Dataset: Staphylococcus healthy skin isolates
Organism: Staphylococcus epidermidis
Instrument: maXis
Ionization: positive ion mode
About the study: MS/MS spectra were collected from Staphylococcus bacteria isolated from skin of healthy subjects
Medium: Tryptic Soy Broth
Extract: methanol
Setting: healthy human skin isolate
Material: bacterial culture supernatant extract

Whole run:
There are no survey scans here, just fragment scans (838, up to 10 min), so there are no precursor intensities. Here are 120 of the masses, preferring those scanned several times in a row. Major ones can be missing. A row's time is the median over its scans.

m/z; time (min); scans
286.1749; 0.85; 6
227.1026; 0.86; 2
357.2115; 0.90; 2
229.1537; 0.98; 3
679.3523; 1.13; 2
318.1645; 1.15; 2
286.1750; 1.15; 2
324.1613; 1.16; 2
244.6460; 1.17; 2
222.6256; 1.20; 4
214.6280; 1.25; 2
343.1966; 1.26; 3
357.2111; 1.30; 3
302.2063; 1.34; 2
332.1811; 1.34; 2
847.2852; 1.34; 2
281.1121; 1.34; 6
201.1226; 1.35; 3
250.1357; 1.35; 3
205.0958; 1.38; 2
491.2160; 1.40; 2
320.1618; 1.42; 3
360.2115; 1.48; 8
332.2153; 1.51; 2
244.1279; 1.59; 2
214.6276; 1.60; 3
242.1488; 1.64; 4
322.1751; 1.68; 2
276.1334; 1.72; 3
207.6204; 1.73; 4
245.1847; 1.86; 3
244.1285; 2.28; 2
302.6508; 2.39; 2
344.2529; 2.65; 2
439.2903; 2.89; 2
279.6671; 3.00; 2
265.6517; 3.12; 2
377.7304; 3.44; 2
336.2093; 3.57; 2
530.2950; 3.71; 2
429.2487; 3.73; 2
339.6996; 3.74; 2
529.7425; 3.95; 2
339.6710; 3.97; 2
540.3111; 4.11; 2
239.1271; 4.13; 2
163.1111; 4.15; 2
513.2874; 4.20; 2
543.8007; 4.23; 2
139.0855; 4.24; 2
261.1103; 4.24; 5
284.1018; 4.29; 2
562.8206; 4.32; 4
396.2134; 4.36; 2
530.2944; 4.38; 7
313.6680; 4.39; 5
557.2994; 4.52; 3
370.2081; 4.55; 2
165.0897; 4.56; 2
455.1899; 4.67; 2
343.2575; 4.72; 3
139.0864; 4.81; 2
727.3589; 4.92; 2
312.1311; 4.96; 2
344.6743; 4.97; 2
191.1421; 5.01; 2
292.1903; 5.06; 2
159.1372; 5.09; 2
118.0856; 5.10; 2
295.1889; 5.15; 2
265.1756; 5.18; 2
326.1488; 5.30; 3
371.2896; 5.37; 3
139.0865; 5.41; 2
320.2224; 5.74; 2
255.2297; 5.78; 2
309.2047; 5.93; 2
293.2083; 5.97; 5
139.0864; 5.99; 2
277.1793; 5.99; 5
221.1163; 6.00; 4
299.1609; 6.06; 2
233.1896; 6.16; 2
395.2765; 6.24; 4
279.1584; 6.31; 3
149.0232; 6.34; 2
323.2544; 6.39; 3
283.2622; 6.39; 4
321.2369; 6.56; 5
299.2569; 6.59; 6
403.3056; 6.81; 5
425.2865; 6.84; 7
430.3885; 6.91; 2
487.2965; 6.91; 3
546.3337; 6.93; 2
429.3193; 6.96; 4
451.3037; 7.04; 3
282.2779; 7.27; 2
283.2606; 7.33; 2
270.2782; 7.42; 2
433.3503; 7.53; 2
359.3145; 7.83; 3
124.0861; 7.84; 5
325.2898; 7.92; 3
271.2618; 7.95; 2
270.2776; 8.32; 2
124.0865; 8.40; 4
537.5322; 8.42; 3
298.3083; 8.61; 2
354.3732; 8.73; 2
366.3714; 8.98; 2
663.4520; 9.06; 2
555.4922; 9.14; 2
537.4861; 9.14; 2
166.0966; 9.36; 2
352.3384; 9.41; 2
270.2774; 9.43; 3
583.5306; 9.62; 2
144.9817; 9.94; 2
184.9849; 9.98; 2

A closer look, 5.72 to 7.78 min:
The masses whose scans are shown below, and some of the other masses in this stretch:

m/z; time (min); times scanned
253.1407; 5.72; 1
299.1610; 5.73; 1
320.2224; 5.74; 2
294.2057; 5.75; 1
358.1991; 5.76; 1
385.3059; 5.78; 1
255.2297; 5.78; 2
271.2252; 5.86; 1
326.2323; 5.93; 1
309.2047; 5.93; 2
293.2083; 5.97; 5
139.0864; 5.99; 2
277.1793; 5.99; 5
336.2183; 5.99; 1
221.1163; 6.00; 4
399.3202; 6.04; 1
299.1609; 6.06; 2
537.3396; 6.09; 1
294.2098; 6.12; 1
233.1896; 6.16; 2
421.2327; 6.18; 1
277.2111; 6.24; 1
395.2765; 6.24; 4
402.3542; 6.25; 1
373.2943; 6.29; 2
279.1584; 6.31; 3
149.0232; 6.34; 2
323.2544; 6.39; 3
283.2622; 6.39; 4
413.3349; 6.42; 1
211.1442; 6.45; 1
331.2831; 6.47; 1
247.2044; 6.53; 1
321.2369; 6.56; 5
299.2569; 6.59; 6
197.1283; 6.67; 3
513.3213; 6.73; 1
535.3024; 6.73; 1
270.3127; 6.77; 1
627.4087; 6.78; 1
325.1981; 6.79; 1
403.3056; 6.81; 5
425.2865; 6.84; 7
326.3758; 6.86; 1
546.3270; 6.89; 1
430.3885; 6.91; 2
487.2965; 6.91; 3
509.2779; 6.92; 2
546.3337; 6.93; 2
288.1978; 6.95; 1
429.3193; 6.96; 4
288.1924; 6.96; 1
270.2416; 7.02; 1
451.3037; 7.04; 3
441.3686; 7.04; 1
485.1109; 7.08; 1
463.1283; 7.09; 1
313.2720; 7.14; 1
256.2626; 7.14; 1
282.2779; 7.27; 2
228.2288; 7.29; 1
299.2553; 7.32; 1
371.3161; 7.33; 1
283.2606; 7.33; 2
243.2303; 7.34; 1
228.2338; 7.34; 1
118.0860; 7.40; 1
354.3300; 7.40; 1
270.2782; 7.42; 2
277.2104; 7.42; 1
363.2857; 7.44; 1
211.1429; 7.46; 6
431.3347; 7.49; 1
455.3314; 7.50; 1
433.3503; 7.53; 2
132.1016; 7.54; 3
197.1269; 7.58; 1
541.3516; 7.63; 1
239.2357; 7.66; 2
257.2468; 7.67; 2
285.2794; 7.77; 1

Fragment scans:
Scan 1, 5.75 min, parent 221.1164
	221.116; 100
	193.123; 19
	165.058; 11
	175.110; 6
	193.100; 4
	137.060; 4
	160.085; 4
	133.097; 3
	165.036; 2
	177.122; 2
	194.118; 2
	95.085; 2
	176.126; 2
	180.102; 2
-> Ion formula C13H17O3+; adduct and structure open. A better scan would help confirm this.

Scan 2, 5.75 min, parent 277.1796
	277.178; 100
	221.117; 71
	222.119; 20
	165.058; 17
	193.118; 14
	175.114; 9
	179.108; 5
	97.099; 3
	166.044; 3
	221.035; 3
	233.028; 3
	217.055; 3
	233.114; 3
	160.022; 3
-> Tentative composition C17H25O3+.
Assigned peaks:
  m/z 179.108 C11H15O2+ (C6H10O lost)
  m/z 221.117 C13H17O3+ (C4H8 lost)
  m/z 277.178 C17H25O3+ (precursor)

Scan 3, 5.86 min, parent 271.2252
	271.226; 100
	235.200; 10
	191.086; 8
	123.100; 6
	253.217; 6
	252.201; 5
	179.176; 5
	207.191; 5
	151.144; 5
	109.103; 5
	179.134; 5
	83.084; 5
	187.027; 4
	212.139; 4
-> Tentative composition C16H31O3+. A better scan would help confirm this.

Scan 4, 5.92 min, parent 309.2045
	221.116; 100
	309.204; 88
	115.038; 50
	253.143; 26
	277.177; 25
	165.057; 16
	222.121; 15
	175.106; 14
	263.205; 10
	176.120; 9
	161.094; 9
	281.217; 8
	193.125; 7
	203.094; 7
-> Tentative composition C18H29O4+.
Assigned peaks:
  m/z 115.038 C5H7O3+
  m/z 221.116 C13H17O3+ (C5H12O lost)
  m/z 253.143 C14H21O4+ (C4H8 lost)
  m/z 277.177 C17H25O3+ (CH4O lost)
  m/z 309.204 C18H29O4+ (precursor)

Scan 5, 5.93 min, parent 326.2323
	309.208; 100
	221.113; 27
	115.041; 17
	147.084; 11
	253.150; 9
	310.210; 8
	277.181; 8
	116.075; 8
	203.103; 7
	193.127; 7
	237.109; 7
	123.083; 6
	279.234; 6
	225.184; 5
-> Tentative composition C18H32NO4+. A better scan would help confirm this.
Assigned peaks:
  m/z 225.184 C14H25O2+
  m/z 277.181 C17H25O3+
  m/z 309.208 C18H29O4+ (NH3 lost)

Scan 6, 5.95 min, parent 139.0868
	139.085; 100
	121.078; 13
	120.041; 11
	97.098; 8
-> Ion formula C7H11N2O+; adduct and structure open. A better scan would help confirm this.

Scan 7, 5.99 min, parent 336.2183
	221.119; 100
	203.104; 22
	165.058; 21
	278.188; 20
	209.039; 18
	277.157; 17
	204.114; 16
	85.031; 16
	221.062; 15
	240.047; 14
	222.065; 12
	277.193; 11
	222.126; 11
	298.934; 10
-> Tentative composition C19H30NO4+. A better scan would help confirm this.
Assigned peaks:
  m/z 222.126 C16H16N+

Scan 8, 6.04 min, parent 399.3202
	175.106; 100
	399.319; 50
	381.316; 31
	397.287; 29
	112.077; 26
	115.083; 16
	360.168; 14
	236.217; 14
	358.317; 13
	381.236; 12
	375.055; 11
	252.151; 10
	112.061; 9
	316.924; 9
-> Tentative composition C22H43N2O4+. A better scan would help confirm this.
Assigned peaks:
  m/z 112.077 C6H10NO+
  m/z 175.106 C7H15N2O3+
  m/z 399.319 C22H43N2O4+ (precursor)

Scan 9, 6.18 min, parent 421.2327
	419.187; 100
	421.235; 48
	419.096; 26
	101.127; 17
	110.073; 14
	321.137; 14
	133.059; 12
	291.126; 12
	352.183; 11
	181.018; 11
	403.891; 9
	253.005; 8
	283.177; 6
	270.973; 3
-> Ion formula C18H39NaO7P+; adduct and structure open. A better scan would help confirm this. Much of the strong signal is not assigned to this ion.

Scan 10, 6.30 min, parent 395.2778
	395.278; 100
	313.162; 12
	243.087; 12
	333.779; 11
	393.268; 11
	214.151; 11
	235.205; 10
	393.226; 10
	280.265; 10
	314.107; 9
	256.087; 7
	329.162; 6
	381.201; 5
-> Tentative composition C21H40NaO5+. Another ion of the same compound would help confirm this.

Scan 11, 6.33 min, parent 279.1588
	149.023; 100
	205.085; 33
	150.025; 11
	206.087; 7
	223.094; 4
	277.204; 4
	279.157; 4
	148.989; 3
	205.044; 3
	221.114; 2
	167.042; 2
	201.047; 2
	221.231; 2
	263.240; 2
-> Tentatively Dibutyl phthalate, CCCCOC(=O)c1ccccc1C(=O)OCCCC or a related isomer (C16H22O4, [M+H]+). Class: Benzene and substituted derivatives. A better scan would help confirm this.
Candidates for C16H22O4 [M+H]+, with the chance of each:
  Dibutyl phthalate, CCCCOC(=O)c1ccccc1C(=O)OCCCC, p=26%
  Diisobutyl phthalate, CC(C)COC(=O)c1ccccc1C(=O)OCC(C)C, p=5%
  Octyl hydrogen phthalate, CCCCCCCCOC(=O)c1ccccc1C(=O)O, p=3%
  Butyl isobutyl phthalate, CCCCOC(=O)c1ccccc1C(=O)OCC(C)C, p=3%
  other, p=63%
Assigned peaks:
  m/z 149.023 C8H5O3+
  m/z 205.085 C12H13O3+ (C4H10O lost)
  m/z 223.094 C12H15O4+ (C4H8 lost)
  m/z 279.157 C16H23O4+ (precursor)

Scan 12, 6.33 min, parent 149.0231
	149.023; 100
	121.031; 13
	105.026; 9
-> Tentative composition C8H5O3+. Possibly formed in the source.

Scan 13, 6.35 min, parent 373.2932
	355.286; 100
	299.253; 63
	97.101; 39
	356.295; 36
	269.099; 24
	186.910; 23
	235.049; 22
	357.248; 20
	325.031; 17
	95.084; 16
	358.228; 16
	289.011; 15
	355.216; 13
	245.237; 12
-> Tentative composition C21H41O5+. A better scan would help confirm this. Much of the strong signal is not assigned to this ion.

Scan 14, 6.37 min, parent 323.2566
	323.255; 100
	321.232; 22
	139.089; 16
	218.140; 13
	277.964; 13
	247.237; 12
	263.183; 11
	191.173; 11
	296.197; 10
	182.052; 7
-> Tentative composition C20H35O3+. A better scan would help confirm this.

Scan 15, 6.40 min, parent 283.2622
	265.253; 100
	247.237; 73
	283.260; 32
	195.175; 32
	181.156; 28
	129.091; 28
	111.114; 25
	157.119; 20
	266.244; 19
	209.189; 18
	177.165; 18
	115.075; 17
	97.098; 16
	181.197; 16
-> Ion formula C18H35O2+; adduct and structure open.

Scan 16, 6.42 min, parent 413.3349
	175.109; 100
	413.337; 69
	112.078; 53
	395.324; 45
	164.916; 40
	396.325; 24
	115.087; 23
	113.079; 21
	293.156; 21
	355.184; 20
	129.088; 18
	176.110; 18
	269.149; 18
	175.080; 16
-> Ion formula C23H45N2O4+; adduct and structure open. A better scan would help confirm this.

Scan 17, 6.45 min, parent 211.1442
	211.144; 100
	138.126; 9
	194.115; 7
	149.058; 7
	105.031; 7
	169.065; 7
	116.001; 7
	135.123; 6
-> Tentative composition C11H19N2O2+. A better scan would help confirm this.

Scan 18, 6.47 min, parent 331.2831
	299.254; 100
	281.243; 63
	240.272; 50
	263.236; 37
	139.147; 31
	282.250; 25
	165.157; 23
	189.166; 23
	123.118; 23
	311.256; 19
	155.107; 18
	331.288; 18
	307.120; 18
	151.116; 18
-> Tentative composition C19H39O4+. Much of the strong signal is not assigned to this ion.

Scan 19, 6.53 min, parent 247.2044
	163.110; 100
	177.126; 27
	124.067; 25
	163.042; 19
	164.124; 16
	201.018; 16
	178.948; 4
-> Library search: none. Tentative formulas, best first: C17H27O+ 0.61. Under C17H27O+: peaks explained: 177.126 C12H17O+, 163.110 C11H15O+.

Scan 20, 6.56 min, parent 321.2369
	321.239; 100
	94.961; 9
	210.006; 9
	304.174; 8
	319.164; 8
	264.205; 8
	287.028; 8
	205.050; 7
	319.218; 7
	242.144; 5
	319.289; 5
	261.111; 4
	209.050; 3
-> Tentative composition C18H34NaO3+. Another ion of the same compound would help confirm this.

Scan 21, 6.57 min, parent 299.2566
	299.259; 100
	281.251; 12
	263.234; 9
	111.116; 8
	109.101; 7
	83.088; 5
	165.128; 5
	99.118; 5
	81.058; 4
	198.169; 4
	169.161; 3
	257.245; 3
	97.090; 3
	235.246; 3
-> Ion formula C18H35O3+; adduct and structure open.

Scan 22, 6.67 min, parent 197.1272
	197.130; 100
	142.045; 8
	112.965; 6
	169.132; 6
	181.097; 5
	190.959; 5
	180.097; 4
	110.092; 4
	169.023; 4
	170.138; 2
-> Ion formula C10H17N2O2+; adduct and structure open. A better scan would help confirm this.

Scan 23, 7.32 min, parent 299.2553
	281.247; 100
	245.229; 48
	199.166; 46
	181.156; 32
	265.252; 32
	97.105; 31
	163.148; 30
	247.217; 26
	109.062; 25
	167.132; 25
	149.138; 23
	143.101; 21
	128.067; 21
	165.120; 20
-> Tentative composition C18H35O3+. Much of the strong signal is not assigned to this ion.

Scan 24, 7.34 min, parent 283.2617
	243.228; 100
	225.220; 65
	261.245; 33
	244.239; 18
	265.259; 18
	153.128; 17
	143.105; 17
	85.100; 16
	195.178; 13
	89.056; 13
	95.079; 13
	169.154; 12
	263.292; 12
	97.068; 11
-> Tentative composition C18H35O2+. Much of the strong signal is not assigned to this ion.

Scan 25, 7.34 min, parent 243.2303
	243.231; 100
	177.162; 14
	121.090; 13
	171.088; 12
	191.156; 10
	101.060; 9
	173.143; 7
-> Tentative composition C15H31O2+. A better scan would help confirm this.

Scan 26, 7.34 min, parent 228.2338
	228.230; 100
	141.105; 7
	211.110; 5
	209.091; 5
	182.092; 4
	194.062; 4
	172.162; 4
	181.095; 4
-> Tentative composition C14H30NO+. A better scan would help confirm this.

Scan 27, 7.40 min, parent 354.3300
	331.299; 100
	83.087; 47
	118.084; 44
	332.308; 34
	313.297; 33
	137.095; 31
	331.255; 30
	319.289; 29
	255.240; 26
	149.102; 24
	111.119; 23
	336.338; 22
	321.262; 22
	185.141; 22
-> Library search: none. No confident formula. By mass alone: 118.084 C5H12NO2+, 83.087 C6H11+.

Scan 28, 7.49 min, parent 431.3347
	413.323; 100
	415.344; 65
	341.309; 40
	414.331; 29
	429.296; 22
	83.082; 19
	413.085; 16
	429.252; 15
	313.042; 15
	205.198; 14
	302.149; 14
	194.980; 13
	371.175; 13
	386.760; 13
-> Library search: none. Tentative formulas, best first: C25H43N4O2+ 0.25. Neutral losses: H2O to 413.323.

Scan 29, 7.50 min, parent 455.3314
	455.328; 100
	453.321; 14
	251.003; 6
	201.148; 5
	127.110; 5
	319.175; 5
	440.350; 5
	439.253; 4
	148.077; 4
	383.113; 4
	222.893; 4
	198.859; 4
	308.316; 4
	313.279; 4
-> Tentative composition C24H48NaO6+. Another ion of the same compound would help confirm this.

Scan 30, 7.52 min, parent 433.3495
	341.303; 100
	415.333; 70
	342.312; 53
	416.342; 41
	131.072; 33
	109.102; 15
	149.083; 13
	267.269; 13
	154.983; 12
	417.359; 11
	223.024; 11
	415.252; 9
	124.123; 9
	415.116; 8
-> Tentative composition C24H49O6+.
Candidates for C24H48O6 [M+H]+, with the chance of each:
  3-(2,3-Dihydroxypropoxy)-2-hydroxypropyl stearate, CCCCCCCCCCCCCCCCCC(=O)OCC(O)COCC(O)CO, p=38%
  CC(C)CCCCCCCCCCCCCCC(=O)OCC(O)COCC(O)CO, p=5%
  [2-(2,3-dihydroxypropoxy)-3-hydroxypropyl] octadecanoate, CCCCCCCCCCCCCCCCCC(=O)OCC(CO)OCC(O)CO, p=5%
  other, p=52%
Assigned peaks:
  m/z 109.102 C8H13+
  m/z 131.072 C6H11O3+
  m/z 267.269 C18H35O+
  m/z 341.303 C21H41O3+ (C3H8O3 lost)

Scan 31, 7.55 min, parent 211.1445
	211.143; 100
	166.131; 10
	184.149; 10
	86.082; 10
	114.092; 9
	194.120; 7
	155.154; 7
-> Tentative composition C11H19N2O2+. A better scan would help confirm this.

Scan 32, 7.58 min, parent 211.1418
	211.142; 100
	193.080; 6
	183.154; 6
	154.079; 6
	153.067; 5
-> Tentative composition C11H19N2O2+. A better scan would help confirm this.

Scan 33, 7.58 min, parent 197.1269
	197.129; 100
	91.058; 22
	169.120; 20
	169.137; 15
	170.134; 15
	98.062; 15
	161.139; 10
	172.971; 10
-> Tentative composition C10H17N2O2+. A better scan would help confirm this.

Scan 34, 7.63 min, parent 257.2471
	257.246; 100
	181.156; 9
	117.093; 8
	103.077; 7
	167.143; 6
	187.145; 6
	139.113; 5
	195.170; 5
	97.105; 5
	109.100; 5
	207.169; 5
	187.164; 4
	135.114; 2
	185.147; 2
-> Ion C16H33O2+, likely [M+H]+ of C16H32O2; structure open.

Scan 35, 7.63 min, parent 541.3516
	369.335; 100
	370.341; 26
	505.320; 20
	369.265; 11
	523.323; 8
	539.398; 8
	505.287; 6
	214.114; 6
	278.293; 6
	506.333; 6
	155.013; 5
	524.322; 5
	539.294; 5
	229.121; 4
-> Tentatively the lipid LPG 20:0 (C26H53O9P, [M+H]+).
Assigned peaks:
  m/z 369.335 C23H45O3+

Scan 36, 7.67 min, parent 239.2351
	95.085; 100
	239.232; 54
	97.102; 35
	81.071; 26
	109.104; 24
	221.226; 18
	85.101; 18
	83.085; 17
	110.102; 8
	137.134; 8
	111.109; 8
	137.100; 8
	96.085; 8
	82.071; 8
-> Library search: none. Tentative formulas, best first: C16H31O+ 0.94. Under C16H31O+: peaks explained: 221.226 C16H29+, 137.134 C10H17+, 97.102 C7H13+, 95.085 C7H11+, 85.101 C6H13+, 83.085 C6H11+, 81.071 C6H9+. Neutral losses: H2O to 221.226.

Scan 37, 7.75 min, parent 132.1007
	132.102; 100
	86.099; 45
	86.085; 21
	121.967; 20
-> Ion formula C6H14NO2+; adduct and structure open. A better scan would help confirm this.

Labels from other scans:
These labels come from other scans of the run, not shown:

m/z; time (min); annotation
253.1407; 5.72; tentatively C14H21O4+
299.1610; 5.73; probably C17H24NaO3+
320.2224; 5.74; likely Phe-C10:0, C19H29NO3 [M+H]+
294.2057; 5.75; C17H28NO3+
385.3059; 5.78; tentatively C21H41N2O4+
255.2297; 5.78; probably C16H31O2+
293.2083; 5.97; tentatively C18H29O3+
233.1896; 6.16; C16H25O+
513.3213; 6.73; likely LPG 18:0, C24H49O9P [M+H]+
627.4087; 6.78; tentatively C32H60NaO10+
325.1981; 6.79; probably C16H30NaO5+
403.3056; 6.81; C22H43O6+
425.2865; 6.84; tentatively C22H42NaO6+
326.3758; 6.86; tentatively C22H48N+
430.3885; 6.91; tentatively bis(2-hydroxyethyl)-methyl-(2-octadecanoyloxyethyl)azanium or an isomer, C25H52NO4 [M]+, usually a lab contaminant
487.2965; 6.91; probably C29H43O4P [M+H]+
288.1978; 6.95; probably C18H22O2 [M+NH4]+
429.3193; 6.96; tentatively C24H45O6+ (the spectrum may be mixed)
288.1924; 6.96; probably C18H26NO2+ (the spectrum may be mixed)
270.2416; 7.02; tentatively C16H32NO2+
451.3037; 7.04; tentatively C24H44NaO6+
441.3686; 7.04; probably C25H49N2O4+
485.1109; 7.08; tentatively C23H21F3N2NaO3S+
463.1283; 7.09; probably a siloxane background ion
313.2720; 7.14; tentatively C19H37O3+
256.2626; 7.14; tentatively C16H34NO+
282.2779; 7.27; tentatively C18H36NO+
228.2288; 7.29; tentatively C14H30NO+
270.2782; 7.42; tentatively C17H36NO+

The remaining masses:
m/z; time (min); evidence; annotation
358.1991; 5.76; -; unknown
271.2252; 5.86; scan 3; tentatively C16H31O3+
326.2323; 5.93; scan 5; tentatively C18H32NO4+
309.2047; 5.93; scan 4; tentatively C18H29O4+
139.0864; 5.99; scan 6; probably C7H11N2O+
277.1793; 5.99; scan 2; tentatively C17H25O3+
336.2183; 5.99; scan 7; tentatively C19H30NO4+
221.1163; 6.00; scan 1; probably C13H17O3+
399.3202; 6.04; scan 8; tentatively C22H43N2O4+
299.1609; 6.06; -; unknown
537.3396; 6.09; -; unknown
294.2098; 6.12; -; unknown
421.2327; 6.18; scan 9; probably C18H39NaO7P+ (the spectrum may be mixed)
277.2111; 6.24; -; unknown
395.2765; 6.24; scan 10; tentatively C21H40NaO5+
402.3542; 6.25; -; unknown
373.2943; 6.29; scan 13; tentatively C21H41O5+ (the spectrum may be mixed)
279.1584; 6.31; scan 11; tentatively Dibutyl phthalate or an isomer, C16H22O4 [M+H]+, usually a lab contaminant
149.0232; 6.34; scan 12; tentatively C8H5O3+
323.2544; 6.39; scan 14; tentatively C20H35O3+
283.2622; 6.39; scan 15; probably C18H35O2+
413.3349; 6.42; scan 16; probably C23H45N2O4+
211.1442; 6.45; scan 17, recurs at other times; tentatively C11H19N2O2+ (perhaps background, or a peak's tail)
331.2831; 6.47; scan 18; tentatively C19H39O4+ (the spectrum may be mixed)
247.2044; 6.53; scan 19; unknown
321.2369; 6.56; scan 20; tentatively C18H34NaO3+
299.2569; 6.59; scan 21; probably C18H35O3+
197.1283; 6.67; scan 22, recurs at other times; probably C10H17N2O2+ (perhaps background, or a peak's tail)
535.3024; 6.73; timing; probably [M+Na]+ of the molecule that gives 513.3213 (likely LPG 18:0)
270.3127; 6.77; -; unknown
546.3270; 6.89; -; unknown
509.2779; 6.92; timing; probably [M+Na]+ of the molecule that gives 487.2965 (C29H43O4P)
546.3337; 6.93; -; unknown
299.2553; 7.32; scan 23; tentatively C18H35O3+ (the spectrum may be mixed)
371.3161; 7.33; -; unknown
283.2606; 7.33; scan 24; tentatively C18H35O2+ (the spectrum may be mixed)
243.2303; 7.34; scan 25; tentatively C15H31O2+
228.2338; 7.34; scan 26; tentatively C14H30NO+
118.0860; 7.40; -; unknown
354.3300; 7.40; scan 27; unknown
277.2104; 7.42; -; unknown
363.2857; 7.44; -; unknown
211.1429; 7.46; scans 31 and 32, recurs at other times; tentatively C11H19N2O2+ (perhaps background, or a peak's tail)
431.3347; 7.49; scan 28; unknown
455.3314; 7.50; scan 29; tentatively C24H48NaO6+
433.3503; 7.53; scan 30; tentatively C24H49O6+
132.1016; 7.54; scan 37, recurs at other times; probably C6H14NO2+ (perhaps background, or a peak's tail)
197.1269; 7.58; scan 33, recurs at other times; tentatively C10H17N2O2+ (perhaps background, or a peak's tail)
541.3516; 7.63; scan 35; tentatively LPG 20:0, C26H53O9P [M+H]+
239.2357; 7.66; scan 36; unknown
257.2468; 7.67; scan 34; probably C16H32O2 [M+H]+
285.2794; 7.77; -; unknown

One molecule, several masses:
- At 6.73 min, 2 masses probably come from one molecule, likely LPG 18:0 (C24H49O9P): 513.3213 [M+H]+ and 535.3024 [M+Na]+.
- At 6.91 min, 2 masses probably come from one molecule, C29H43O4P: 487.2965 [M+H]+ and 509.2779 [M+Na]+.